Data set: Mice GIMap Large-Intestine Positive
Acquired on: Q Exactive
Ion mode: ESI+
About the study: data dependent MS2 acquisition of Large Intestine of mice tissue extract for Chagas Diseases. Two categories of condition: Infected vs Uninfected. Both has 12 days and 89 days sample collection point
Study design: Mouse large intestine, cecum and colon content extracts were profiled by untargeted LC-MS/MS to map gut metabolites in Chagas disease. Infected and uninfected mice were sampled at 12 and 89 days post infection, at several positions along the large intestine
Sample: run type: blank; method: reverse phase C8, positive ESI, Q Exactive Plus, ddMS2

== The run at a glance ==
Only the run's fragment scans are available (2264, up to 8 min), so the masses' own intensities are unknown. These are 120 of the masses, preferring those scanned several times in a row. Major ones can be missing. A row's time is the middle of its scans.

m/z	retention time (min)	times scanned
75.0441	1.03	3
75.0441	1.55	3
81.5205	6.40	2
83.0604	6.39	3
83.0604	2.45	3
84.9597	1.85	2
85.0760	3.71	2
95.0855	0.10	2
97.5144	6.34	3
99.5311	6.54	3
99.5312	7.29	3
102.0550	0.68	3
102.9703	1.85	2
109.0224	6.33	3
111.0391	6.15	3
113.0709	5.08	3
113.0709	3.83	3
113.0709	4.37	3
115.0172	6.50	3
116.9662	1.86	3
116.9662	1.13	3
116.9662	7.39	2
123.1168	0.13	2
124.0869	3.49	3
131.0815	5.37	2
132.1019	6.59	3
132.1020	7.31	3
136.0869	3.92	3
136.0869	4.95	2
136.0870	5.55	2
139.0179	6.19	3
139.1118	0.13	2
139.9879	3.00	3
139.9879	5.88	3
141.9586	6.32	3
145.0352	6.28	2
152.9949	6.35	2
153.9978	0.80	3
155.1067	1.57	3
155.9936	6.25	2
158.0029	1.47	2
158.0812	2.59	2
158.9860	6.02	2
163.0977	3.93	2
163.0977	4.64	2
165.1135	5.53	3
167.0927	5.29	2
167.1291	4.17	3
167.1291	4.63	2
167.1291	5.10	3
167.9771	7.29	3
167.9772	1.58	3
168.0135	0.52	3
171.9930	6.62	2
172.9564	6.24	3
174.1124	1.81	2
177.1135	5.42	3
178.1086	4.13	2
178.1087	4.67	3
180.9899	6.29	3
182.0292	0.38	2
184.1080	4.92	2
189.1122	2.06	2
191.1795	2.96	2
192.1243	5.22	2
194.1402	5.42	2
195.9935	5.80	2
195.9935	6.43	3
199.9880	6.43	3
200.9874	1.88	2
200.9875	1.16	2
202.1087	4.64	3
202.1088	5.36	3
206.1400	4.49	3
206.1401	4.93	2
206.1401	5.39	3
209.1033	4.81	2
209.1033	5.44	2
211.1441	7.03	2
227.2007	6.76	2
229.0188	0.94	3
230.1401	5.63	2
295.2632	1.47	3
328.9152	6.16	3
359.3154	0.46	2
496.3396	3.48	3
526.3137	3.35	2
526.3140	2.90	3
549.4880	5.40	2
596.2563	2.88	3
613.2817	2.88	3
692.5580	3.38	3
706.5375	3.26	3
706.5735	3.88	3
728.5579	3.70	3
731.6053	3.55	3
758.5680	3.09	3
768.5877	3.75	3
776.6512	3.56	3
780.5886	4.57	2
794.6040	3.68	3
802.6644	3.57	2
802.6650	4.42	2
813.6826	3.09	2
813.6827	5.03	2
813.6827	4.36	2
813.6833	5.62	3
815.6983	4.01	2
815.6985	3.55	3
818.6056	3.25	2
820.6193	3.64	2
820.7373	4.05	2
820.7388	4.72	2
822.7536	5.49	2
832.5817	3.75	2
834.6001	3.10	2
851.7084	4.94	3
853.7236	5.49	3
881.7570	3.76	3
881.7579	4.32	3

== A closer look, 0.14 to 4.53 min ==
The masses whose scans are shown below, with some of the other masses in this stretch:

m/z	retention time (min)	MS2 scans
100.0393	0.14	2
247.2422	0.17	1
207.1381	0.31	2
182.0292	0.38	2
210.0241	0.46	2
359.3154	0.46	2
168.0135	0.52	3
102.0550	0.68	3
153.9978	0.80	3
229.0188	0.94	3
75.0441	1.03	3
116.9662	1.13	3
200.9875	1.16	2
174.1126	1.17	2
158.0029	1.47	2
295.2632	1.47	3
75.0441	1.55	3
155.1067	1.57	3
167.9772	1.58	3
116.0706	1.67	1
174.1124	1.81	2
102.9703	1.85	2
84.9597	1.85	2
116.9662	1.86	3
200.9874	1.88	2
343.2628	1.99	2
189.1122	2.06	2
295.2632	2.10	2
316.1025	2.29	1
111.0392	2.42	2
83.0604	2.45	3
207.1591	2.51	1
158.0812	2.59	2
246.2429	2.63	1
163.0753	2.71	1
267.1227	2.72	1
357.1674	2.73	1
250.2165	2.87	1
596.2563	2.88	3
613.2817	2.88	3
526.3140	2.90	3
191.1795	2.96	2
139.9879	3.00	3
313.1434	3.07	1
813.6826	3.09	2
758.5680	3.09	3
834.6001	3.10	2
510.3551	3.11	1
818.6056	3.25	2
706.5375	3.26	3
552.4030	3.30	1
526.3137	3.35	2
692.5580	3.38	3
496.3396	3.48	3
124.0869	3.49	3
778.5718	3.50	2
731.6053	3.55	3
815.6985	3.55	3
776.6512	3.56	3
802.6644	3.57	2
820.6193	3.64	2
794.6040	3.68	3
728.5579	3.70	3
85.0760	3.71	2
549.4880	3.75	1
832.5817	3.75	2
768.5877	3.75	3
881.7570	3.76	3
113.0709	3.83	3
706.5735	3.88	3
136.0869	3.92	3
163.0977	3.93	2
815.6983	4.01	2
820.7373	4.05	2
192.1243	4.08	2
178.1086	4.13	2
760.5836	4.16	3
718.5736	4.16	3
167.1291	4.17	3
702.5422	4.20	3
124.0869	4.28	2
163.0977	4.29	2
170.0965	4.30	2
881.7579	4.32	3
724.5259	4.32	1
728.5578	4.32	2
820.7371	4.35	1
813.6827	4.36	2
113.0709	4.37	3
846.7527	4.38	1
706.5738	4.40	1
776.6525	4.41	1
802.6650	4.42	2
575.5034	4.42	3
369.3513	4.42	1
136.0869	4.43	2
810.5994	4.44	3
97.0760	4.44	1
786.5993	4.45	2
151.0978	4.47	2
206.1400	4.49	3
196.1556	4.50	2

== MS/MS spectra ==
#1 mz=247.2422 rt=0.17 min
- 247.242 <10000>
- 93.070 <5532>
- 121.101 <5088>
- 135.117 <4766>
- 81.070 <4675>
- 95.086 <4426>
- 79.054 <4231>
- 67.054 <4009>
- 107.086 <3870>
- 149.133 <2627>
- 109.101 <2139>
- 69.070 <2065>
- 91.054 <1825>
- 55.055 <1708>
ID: Precursor ion composition C18H31+; no structure assigned.
Peaks: 55.055: C4H7+; 67.054: C5H7+; 69.070: C5H9+; 79.054: C6H7+; 81.070: C6H9+; 91.054: C7H7+; 93.070: C7H9+; 95.086: C7H11+; 107.086: C8H11+; 109.101: C8H13+; 121.101: C9H13+; 135.117: C10H15+; 149.133: C11H17+ loss of C7H14; 247.242: C18H31+ precursor

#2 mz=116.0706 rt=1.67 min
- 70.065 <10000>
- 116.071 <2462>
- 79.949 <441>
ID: Best structure, with high confidence: Proline, O=C(O)C1CCCN1 (C5H9NO2, [M+H]+). Class: Carboxylic acids and derivatives.
Peaks: 70.065: C4H8N+ pyrrolinium (proline/pyrrolidine immonium); 116.071: C5H10NO2+ precursor
Ranked candidates for C5H9NO2 [M+H]+: Proline, O=C(O)C1CCCN1 (90%); none of these (10%)

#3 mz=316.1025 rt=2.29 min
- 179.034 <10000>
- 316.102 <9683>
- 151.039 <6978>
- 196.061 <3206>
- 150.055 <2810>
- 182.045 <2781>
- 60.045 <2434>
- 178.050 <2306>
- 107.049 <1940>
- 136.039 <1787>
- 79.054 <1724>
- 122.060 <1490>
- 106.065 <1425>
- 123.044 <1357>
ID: Ion formula C13H18NO8+; adduct and structure open.
Peaks: 60.045: C2H6NO+; 79.054: C6H7+; 106.065: C7H8N+; 107.049: C7H7O+; 122.060: C7H8NO+; 123.044: C7H7O2+; 136.039: C7H6NO2+; 150.055: C8H8NO2+; 151.039: C8H7O3+; 178.050: C9H8NO3+; 179.034: C9H7O4+; 182.045: C8H8NO4+; 196.061: C9H10NO4+; 316.102: C13H18NO8+ precursor

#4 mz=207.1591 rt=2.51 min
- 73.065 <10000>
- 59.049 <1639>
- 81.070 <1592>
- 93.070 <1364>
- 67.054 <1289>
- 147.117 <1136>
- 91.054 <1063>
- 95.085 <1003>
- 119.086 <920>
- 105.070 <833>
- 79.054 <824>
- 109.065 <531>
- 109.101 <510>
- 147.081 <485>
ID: Likely formula C10H22O4 ([M+H]+, ion C10H23O4+). Class: Organooxygen compounds.
Peaks: 59.049: C3H7O+; 67.054: C5H7+; 73.065: C4H9O+; 79.054: C6H7+; 81.070: C6H9+; 91.054: C7H7+; 93.070: C7H9+; 95.085: C7H11+; 105.070: C8H9+; 109.065: C7H9O+; 109.101: C8H13+; 119.086: C9H11+

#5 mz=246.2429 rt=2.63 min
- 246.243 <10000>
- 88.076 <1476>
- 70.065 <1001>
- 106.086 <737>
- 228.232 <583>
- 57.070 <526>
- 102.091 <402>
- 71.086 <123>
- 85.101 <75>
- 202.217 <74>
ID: Ion formula C14H32NO2+; adduct and structure open.
Peaks: 57.070: C4H9+; 71.086: C5H11+; 85.101: C6H13+; 202.217: C12H28NO+ loss of C2H4O; 228.232: C14H30NO+ loss of H2O; 246.243: C14H32NO2+ precursor

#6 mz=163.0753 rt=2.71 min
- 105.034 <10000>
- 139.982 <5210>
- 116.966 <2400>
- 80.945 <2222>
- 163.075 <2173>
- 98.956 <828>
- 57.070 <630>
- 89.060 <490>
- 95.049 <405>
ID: Ion formula C10H11O2+; adduct and structure open.
Peaks: 95.049: C6H7O+ loss of C4H4O; 105.034: C7H5O+ loss of C3H6O; 163.075: C10H11O2+ precursor
Ranked candidates for C10H10O2 [M+H]+: Allyl benzoate, C=CCOC(=O)c1ccccc1 (48%); Benzoylacetone, CC(=O)CC(=O)c1ccccc1 (17%); none of these (35%)

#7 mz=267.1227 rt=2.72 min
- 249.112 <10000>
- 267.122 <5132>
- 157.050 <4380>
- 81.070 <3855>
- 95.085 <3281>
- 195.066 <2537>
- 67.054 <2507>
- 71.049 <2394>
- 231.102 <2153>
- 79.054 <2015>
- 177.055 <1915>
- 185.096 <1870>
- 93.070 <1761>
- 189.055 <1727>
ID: Ion formula C14H19O5+; adduct and structure open.
Peaks: 67.054: C5H7+; 71.049: C4H7O+; 79.054: C6H7+; 81.070: C6H9+; 93.070: C7H9+; 95.085: C7H11+; 157.050: C7H9O4+; 177.055: C10H9O3+ loss of C4H10O2; 185.096: C13H13O+; 189.055: C11H9O3+; 195.066: C10H11O4+ loss of C4H8O; 231.102: C14H15O3+ loss of 2 H2O; 249.112: C14H17O4+ loss of H2O; 267.122: C14H19O5+ precursor

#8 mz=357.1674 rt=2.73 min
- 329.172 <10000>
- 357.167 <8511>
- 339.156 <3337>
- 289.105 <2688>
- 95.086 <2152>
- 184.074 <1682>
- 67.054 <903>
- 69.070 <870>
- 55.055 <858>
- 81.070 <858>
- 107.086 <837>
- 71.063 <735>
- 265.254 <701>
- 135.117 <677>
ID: Likely formula C19H26O5 ([M+Na]+, ion C19H26NaO5+).
Peaks: 55.055: C4H7+; 67.054: C5H7+; 69.070: C5H9+; 81.070: C6H9+; 95.086: C7H11+; 107.086: C8H11+; 135.117: C10H15+; 289.105: C14H18NaO5+ loss of C5H8; 329.172: C18H26NaO4+ loss of CO; 339.156: C19H24NaO4+ loss of H2O; 357.167: C19H26NaO5+ precursor

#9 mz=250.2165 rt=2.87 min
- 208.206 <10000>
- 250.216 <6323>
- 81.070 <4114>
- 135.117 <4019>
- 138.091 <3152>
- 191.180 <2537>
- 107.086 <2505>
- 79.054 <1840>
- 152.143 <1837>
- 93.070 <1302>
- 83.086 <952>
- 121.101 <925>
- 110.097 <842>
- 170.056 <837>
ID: Ion formula C16H28NO+; adduct and structure open.
Peaks: 79.054: C6H7+; 81.070: C6H9+; 83.086: C6H11+; 93.070: C7H9+; 107.086: C8H11+; 110.097: C7H12N+; 121.101: C9H13+; 135.117: C10H15+; 138.091: C8H12NO+; 152.143: C10H18N+ loss of C6H10O; 191.180: C14H23+ loss of C2H5NO; 208.206: C14H26N+ loss of C2H2O; 250.216: C16H28NO+ precursor

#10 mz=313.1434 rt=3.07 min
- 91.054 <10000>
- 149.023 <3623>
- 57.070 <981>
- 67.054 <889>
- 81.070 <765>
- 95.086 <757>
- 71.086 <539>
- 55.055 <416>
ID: Ion formula C19H21O4+; adduct and structure open. Class: Benzene and substituted derivatives.
Peaks: 55.055: C4H7+; 57.070: C4H9+; 67.054: C5H7+; 71.086: C5H11+; 81.070: C6H9+; 91.054: C7H7+; 95.086: C7H11+; 149.023: C8H5O3+

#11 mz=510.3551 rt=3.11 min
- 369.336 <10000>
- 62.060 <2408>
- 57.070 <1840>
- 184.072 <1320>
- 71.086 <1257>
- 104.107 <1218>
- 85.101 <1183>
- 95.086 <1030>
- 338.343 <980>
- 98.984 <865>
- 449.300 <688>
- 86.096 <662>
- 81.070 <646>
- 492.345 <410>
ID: Ion formula C25H53NO7P+; adduct and structure open. Class: Glycerophospholipids.
Peaks: 57.070: C4H9+; 62.060: C2H8NO+; 71.086: C5H11+; 81.070: C6H9+; 85.101: C6H13+; 86.096: C5H12N+; 95.086: C7H11+; 98.984: H4O4P+; 104.107: C5H14NO+; 184.072: C5H15NO4P+; 338.343: C22H44NO+; 369.336: C23H45O3+; 492.345: C25H51NO6P+ loss of H2O

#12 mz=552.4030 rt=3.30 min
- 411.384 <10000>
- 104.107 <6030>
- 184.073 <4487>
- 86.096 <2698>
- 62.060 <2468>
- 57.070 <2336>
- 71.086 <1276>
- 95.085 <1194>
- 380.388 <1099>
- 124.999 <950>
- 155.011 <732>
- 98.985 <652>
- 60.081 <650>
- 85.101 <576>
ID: Ion formula C28H59NO7P+; adduct and structure open. Class: Glycerophospholipids.
Peaks: 57.070: C4H9+; 60.081: C3H10N+; 62.060: C2H8NO+; 71.086: C5H11+; 85.101: C6H13+; 86.096: C5H12N+; 95.085: C7H11+; 98.985: H4O4P+; 104.107: C5H14NO+; 124.999: C2H6O4P+; 155.011: C3H8O5P+; 184.073: C5H15NO4P+; 380.388: C25H50NO+; 411.384: C26H51O3+

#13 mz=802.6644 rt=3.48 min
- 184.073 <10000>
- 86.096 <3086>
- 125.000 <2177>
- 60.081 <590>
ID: ether phosphatidylcholine; PC O-38:1; C46H92NO7P; [M+H]+.
Peaks: 60.081: C3H10N+; 86.096: C5H12N+; 125.000: C2H6O4P+; 184.073: C5H15NO4P+

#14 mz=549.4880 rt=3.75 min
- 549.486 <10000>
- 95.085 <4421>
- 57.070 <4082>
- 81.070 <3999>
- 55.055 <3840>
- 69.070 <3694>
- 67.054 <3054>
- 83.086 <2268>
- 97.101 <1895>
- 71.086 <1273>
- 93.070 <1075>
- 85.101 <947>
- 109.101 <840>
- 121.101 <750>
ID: Best ion formula, uncertain: C35H65O4+. Class: Glycerolipids.
Peaks: 55.055: C4H7+; 57.070: C4H9+; 67.054: C5H7+; 69.070: C5H9+; 71.086: C5H11+; 81.070: C6H9+; 83.086: C6H11+; 85.101: C6H13+; 93.070: C7H9+; 95.085: C7H11+; 97.101: C7H13+; 109.101: C8H13+; 121.101: C9H13+; 549.486: C35H65O4+ precursor

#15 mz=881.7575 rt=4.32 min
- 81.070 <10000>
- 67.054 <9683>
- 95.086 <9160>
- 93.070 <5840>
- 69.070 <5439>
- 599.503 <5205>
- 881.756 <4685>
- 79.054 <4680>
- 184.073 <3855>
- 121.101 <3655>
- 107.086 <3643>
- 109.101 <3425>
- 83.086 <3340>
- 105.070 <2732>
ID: Ion C57H101O6+; neutral C57H100O6, RDBE 8; structure open.
Peaks: 67.054: C5H7+; 69.070: C5H9+; 79.054: C6H7+; 81.070: C6H9+; 83.086: C6H11+; 93.070: C7H9+; 95.086: C7H11+; 105.070: C8H9+; 107.086: C8H11+; 109.101: C8H13+; 121.101: C9H13+; 599.503: C39H67O4+; 881.756: C57H101O6+ precursor

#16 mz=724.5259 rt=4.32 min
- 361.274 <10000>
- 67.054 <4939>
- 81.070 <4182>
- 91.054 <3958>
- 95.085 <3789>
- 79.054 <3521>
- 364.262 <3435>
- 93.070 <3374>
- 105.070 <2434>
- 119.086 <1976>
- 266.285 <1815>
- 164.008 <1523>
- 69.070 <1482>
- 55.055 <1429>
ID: Ion formula C41H75NO7P+; adduct and structure open. Class: Glycerophospholipids.
Peaks: 55.055: C4H7+; 67.054: C5H7+; 69.070: C5H9+; 79.054: C6H7+; 81.070: C6H9+; 91.054: C7H7+; 93.070: C7H9+; 95.085: C7H11+; 105.070: C8H9+; 119.086: C9H11+; 266.285: C18H36N+; 361.274: C23H37O3+; 364.262: C18H39NO4P+

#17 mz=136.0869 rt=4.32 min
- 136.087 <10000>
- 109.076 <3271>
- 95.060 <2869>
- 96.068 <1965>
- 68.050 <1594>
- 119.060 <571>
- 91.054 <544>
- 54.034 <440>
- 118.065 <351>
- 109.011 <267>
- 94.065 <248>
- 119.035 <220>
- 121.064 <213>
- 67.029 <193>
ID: Ion formula C7H10N3+; adduct and structure open.
Peaks: 54.034: C3H4N+ loss of C4H6N2; 67.029: C3H3N2+ loss of C4H7N; 68.050: C4H6N+ loss of C3H4N2; 94.065: C6H8N+ loss of CH2N2; 95.060: C5H7N2+ loss of C2H3N; 109.076: C6H9N2+ loss of HCN; 119.060: C7H7N2+ loss of NH3; 136.087: C7H10N3+ precursor

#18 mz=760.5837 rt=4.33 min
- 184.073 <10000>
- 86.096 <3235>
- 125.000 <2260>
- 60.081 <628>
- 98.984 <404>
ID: Fragments are those of a phosphatidylcholine. Mass fits PC 34:1, C42H82NO8P, as [M+H]+.
Peaks: 60.081: C3H10N+; 86.096: C5H12N+; 98.984: H4O4P+; 125.000: C2H6O4P+; 184.073: C5H15NO4P+

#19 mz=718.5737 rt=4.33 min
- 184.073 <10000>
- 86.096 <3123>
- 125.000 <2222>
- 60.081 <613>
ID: Lipid: PC O-32:1 (C40H80NO7P, [M+H]+). Sum composition; the individual chains are not resolved.
Peaks: 60.081: C3H10N+; 86.096: C5H12N+; 125.000: C2H6O4P+; 184.073: C5H15NO4P+

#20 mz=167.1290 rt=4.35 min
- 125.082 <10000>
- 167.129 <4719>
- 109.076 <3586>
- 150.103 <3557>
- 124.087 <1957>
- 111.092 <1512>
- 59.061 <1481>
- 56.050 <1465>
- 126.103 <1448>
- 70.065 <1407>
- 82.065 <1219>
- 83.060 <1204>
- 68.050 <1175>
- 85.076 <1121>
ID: Ion formula C8H15N4+; adduct and structure open.
Peaks: 56.050: C3H6N+; 59.061: C2H7N2+; 68.050: C4H6N+ loss of C4H9N3; 70.065: C4H8N+ loss of C4H7N3; 82.065: C5H8N+ loss of C3H7N3; 83.060: C4H7N2+ loss of C4H8N2; 85.076: C4H9N2+ loss of C4H6N2; 109.076: C6H9N2+ loss of C2H6N2; 111.092: C6H11N2+ loss of C2H4N2; 124.087: C6H10N3+ loss of C2H5N; 125.082: C5H9N4+ loss of C3H6; 126.103: C6H12N3+ loss of C2H3N; 150.103: C8H12N3+ loss of NH3; 167.129: C8H15N4+ precursor

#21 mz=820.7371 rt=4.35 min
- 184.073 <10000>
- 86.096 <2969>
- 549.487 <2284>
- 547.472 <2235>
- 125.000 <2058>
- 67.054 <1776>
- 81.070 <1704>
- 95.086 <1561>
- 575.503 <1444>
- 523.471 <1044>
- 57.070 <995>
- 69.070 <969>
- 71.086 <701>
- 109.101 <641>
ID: Level 4: C51H98NO6+.
Peaks: 57.070: C4H9+; 67.054: C5H7+; 69.070: C5H9+; 71.086: C5H11+; 81.070: C6H9+; 86.096: C5H12N+; 95.086: C7H11+; 109.101: C8H13+; 523.471: C33H63O4+; 547.472: C35H63O4+; 549.487: C35H65O4+; 575.503: C37H67O4+

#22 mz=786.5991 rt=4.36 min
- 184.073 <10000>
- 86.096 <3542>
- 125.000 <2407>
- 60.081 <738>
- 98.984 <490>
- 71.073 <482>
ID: Lipid: PC 36:2 (C44H84NO8P, [M+H]+).
Peaks: 60.081: C3H10N+; 86.096: C5H12N+; 98.984: H4O4P+; 125.000: C2H6O4P+; 184.073: C5H15NO4P+

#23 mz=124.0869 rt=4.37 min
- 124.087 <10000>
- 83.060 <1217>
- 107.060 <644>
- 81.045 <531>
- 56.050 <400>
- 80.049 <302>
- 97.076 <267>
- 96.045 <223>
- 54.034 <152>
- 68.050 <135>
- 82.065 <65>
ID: Ion formula C6H10N3+; adduct and structure open.
Peaks: 54.034: C3H4N+ loss of C3H6N2; 56.050: C3H6N+ loss of C3H4N2; 68.050: C4H6N+ loss of C2H4N2; 80.049: C5H6N+ loss of CH4N2; 81.045: C4H5N2+ loss of C2H5N; 82.065: C5H8N+ loss of CH2N2; 83.060: C4H7N2+ loss of C2H3N; 97.076: C5H9N2+ loss of HCN; 107.060: C6H7N2+ loss of NH3; 124.087: C6H10N3+ precursor

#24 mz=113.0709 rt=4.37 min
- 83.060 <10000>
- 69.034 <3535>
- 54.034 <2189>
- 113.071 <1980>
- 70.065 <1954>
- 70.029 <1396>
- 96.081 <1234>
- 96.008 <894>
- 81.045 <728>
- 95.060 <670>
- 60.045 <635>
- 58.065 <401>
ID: Likely formula C5H8N2O ([M+H]+, ion C5H9N2O+).
Peaks: 54.034: C3H4N+ loss of C2H5NO; 58.065: C3H8N+ loss of C2HNO; 60.045: C2H6NO+ loss of C3H3N; 69.034: C4H5O+ loss of CH4N2; 70.029: C3H4NO+ loss of C2H5N; 70.065: C4H8N+ loss of HNCO; 81.045: C4H5N2+ loss of CH4O; 83.060: C4H7N2+ loss of CH2O; 95.060: C5H7N2+ loss of H2O; 113.071: C5H9N2O+ precursor
Ranked candidates for C5H8N2O [M+H]+: 2H-pyrimidin-1-ylmethanol, OCN1C=CC=NC1 (13%); none of these (87%)

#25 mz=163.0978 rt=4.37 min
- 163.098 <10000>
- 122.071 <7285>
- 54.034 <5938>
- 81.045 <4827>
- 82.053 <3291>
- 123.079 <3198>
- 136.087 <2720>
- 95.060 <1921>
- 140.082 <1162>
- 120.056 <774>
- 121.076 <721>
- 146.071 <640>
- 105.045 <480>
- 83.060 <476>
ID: Ion formula C8H11N4+; adduct and structure open.
Peaks: 54.034: C3H4N+; 81.045: C4H5N2+ loss of C4H6N2; 83.060: C4H7N2+ loss of C4H4N2; 95.060: C5H7N2+ loss of C3H4N2; 105.045: C6H5N2+ loss of C2H6N2; 120.056: C6H6N3+ loss of C2H5N; 121.076: C7H9N2+ loss of CH2N2; 122.071: C6H8N3+ loss of C2H3N; 123.079: C6H9N3+•; 136.087: C7H10N3+ loss of HCN; 146.071: C8H8N3+ loss of NH3; 163.098: C8H11N4+ precursor

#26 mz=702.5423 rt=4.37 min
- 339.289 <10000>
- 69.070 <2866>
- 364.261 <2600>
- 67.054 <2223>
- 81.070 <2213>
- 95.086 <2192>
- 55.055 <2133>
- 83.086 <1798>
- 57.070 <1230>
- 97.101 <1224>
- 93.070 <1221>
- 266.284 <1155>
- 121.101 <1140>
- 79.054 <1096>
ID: Ion formula C39H77NO7P+; adduct and structure open. Class: Glycerophospholipids.
Peaks: 55.055: C4H7+; 57.070: C4H9+; 67.054: C5H7+; 69.070: C5H9+; 79.054: C6H7+; 81.070: C6H9+; 83.086: C6H11+; 93.070: C7H9+; 95.086: C7H11+; 97.101: C7H13+; 121.101: C9H13+; 266.284: C18H36N+; 339.289: C21H39O3+; 364.261: C18H39NO4P+

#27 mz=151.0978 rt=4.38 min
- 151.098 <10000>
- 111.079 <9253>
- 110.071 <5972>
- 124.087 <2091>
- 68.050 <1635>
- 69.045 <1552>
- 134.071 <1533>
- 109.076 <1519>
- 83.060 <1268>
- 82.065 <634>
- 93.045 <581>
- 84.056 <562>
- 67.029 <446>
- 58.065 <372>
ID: Ion formula C7H11N4+; adduct and structure open.
Peaks: 58.065: C3H8N+ loss of C4H3N3; 67.029: C3H3N2+ loss of C4H8N2; 68.050: C4H6N+ loss of C3H5N3; 69.045: C3H5N2+ loss of C4H6N2; 82.065: C5H8N+ loss of C2H3N3; 83.060: C4H7N2+ loss of C3H4N2; 84.056: C3H6N3+ loss of C4H5N; 93.045: C5H5N2+ loss of C2H6N2; 109.076: C6H9N2+ loss of CH2N2; 110.071: C5H8N3+ loss of C2H3N; 124.087: C6H10N3+ loss of HCN; 134.071: C7H8N3+ loss of NH3; 151.098: C7H11N4+ precursor

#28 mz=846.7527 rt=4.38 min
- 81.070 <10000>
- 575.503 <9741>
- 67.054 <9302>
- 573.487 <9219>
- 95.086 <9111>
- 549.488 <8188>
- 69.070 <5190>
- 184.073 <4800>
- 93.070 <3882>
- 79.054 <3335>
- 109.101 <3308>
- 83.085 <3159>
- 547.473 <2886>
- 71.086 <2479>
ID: Precursor ion composition C53H100NO6+; no structure assigned.
Peaks: 67.054: C5H7+; 69.070: C5H9+; 71.086: C5H11+; 79.054: C6H7+; 81.070: C6H9+; 83.085: C6H11+; 93.070: C7H9+; 95.086: C7H11+; 109.101: C8H13+; 547.473: C35H63O4+; 549.488: C35H65O4+; 573.487: C37H65O4+; 575.503: C37H67O4+

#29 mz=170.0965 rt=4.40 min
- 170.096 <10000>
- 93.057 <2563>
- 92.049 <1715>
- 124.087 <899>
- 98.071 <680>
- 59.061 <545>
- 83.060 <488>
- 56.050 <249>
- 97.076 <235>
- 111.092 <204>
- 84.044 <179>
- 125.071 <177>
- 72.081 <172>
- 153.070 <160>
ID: Ion formula C12H12N+; adduct and structure open. Class: Benzene and substituted derivatives.
Peaks: 56.050: C3H6N+; 92.049: C6H6N+ loss of C6H6; 93.057: C6H7N+•; 153.070: C12H9+ loss of NH3; 170.096: C12H12N+ precursor

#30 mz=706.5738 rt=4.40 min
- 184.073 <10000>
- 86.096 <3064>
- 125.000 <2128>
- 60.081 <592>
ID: Lipid: PC O-31:0 (C39H80NO7P, [M+H]+). Sum composition; the individual chains are not resolved.
Peaks: 60.081: C3H10N+; 86.096: C5H12N+; 125.000: C2H6O4P+; 184.073: C5H15NO4P+

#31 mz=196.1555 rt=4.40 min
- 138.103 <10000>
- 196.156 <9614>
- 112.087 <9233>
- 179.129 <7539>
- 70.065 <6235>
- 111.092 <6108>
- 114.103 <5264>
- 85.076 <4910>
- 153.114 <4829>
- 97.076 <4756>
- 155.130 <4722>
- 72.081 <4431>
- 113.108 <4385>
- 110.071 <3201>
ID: Ion formula C9H18N5+; adduct and structure open.
Peaks: 70.065: C4H8N+; 72.081: C4H10N+; 85.076: C4H9N2+; 97.076: C5H9N2+ loss of C4H9N3; 110.071: C5H8N3+ loss of C4H10N2; 111.092: C6H11N2+ loss of C3H7N3; 112.087: C5H10N3+ loss of C4H8N2; 113.108: C6H13N2+ loss of C3H5N3; 114.103: C5H12N3+ loss of C4H6N2; 138.103: C7H12N3+ loss of C2H6N2; 153.114: C7H13N4+ loss of C2H5N; 155.130: C7H15N4+ loss of C2H3N; 179.129: C9H15N4+ loss of NH3; 196.156: C9H18N5+ precursor

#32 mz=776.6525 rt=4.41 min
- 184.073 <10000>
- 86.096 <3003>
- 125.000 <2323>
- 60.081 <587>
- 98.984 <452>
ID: ether phosphatidylcholine; PC O-36:0; C44H90NO7P; [M+H]+.
Peaks: 60.081: C3H10N+; 86.096: C5H12N+; 98.984: H4O4P+; 125.000: C2H6O4P+; 184.073: C5H15NO4P+

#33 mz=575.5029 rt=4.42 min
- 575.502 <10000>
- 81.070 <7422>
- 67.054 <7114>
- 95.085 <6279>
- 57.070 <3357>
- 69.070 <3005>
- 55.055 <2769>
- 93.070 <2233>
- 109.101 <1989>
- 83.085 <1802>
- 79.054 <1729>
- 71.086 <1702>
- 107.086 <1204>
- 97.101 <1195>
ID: Ion formula C37H67O4+; adduct and structure open. Class: Glycerolipids.
Peaks: 55.055: C4H7+; 57.070: C4H9+; 67.054: C5H7+; 69.070: C5H9+; 71.086: C5H11+; 79.054: C6H7+; 81.070: C6H9+; 83.085: C6H11+; 93.070: C7H9+; 95.085: C7H11+; 97.101: C7H13+; 107.086: C8H11+; 109.101: C8H13+; 575.502: C37H67O4+ precursor

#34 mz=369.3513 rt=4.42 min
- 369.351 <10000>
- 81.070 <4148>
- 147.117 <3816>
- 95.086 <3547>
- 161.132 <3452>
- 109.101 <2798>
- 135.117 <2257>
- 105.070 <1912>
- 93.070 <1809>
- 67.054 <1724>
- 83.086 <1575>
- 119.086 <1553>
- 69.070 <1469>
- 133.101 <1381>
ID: Ion formula C27H45+; adduct and structure open. Class: Steroids and steroid derivatives.
Peaks: 67.054: C5H7+; 69.070: C5H9+; 81.070: C6H9+; 83.086: C6H11+; 93.070: C7H9+; 95.086: C7H11+; 105.070: C8H9+; 109.101: C8H13+; 119.086: C9H11+; 133.101: C10H13+; 135.117: C10H15+; 147.117: C11H15+; 161.132: C12H17+; 369.351: C27H45+ precursor

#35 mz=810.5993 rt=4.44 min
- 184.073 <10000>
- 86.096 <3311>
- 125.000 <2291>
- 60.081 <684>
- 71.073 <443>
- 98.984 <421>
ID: Lipid: PC 38:4 (C46H84NO8P, [M+H]+).
Peaks: 60.081: C3H10N+; 86.096: C5H12N+; 98.984: H4O4P+; 125.000: C2H6O4P+; 184.073: C5H15NO4P+

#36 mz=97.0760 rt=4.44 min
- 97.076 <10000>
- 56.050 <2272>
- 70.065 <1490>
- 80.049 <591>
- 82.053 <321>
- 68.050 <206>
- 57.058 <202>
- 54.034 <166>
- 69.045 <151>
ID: Ion formula C5H9N2+; adduct and structure open.
Peaks: 54.034: C3H4N+ loss of C2H5N; 56.050: C3H6N+ loss of C2H3N; 68.050: C4H6N+ loss of CH3N; 69.045: C3H5N2+ loss of C2H4; 70.065: C4H8N+ loss of HCN; 80.049: C5H6N+ loss of NH3; 97.076: C5H9N2+ precursor

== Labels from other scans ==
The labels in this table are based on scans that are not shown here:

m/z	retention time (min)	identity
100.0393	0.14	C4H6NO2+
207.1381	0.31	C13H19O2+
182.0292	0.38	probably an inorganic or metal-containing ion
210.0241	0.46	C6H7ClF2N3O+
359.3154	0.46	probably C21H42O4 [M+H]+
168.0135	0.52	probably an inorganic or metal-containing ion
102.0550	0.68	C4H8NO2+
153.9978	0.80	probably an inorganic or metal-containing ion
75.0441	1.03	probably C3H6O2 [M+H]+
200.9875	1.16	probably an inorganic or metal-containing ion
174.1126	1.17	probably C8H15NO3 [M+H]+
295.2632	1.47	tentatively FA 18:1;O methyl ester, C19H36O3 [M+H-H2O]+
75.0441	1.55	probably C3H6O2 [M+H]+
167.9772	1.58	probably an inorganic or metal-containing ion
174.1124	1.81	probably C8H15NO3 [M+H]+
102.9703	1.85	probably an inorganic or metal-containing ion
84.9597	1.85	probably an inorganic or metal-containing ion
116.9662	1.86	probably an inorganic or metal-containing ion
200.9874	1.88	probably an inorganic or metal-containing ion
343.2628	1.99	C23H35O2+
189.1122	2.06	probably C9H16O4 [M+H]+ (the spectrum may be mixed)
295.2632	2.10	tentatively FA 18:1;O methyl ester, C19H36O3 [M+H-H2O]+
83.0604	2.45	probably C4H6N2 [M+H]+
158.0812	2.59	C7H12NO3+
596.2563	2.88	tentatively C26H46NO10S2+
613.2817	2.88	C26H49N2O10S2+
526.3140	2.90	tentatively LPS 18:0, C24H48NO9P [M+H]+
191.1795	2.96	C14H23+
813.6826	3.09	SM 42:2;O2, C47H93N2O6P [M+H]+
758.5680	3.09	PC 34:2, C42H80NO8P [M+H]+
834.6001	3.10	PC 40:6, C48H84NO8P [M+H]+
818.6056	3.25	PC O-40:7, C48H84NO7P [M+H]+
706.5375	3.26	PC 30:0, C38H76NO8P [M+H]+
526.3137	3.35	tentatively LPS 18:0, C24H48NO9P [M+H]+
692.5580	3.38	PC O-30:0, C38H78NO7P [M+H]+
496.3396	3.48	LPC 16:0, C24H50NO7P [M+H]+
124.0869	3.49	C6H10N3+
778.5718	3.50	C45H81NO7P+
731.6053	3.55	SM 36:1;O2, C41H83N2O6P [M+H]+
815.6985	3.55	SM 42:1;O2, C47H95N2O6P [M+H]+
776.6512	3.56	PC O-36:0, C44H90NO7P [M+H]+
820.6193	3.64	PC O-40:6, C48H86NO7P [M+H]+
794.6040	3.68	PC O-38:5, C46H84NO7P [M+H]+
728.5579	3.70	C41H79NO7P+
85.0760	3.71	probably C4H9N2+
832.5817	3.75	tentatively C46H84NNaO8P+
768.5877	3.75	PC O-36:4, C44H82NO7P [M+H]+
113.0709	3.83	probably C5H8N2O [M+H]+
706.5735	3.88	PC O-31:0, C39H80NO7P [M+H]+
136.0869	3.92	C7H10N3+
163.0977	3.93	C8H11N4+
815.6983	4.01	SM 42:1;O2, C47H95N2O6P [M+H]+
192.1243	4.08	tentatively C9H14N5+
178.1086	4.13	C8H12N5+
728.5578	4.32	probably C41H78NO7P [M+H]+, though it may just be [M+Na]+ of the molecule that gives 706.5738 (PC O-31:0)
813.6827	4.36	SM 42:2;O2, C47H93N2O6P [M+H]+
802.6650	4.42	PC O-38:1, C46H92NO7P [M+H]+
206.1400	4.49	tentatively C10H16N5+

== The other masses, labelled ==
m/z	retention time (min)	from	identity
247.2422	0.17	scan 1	C18H31+
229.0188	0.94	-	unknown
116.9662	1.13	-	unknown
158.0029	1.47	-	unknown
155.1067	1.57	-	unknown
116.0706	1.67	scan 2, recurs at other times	Proline, C5H9NO2 [M+H]+ (perhaps background, or a peak's tail)
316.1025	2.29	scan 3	C13H18NO8+
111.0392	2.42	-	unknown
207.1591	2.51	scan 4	probably C10H22O4 [M+H]+
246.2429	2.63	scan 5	C14H32NO2+
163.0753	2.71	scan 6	C10H11O2+
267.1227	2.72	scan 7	C14H19O5+
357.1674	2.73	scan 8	probably C19H26O5 [M+Na]+
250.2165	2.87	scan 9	C16H28NO+
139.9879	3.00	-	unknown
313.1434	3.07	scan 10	C19H21O4+
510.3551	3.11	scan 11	C25H53NO7P+
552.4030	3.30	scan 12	C28H59NO7P+
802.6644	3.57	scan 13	PC O-38:1, C46H92NO7P [M+H]+
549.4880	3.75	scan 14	tentatively C35H65O4+
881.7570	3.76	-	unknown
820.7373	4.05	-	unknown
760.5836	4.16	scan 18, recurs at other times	PC 34:1, C42H82NO8P [M+H]+ (perhaps background, or a peak's tail)
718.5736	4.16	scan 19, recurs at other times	PC O-32:1, C40H80NO7P [M+H]+ (perhaps background, or a peak's tail)
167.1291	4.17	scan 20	C8H15N4+
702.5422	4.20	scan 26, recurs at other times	C39H77NO7P+ (perhaps background, or a peak's tail)
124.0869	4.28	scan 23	C6H10N3+
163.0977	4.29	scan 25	C8H11N4+
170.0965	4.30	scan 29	C12H12N+
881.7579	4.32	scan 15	C57H101O6+
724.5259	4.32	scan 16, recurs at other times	C41H75NO7P+ (perhaps background, or a peak's tail)
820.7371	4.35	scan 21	C51H98NO6+
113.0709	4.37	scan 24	probably C5H8N2O [M+H]+
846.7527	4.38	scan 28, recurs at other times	C53H100NO6+ (perhaps background, or a peak's tail)
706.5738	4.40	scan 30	PC O-31:0, C39H80NO7P [M+H]+
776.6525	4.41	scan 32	PC O-36:0, C44H90NO7P [M+H]+
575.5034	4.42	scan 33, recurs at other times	C37H67O4+ (perhaps background, or a peak's tail)
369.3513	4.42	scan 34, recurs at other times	C27H45+ (perhaps background, or a peak's tail)
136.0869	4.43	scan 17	C7H10N3+
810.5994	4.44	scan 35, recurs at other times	PC 38:4, C46H84NO8P [M+H]+ (perhaps background, or a peak's tail)
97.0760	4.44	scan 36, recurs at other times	C5H9N2+ (perhaps background, or a peak's tail)
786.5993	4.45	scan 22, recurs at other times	PC 36:2, C44H84NO8P [M+H]+ (perhaps background, or a peak's tail)
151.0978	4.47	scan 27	C7H11N4+
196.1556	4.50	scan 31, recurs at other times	C9H18N5+ (perhaps background, or a peak's tail)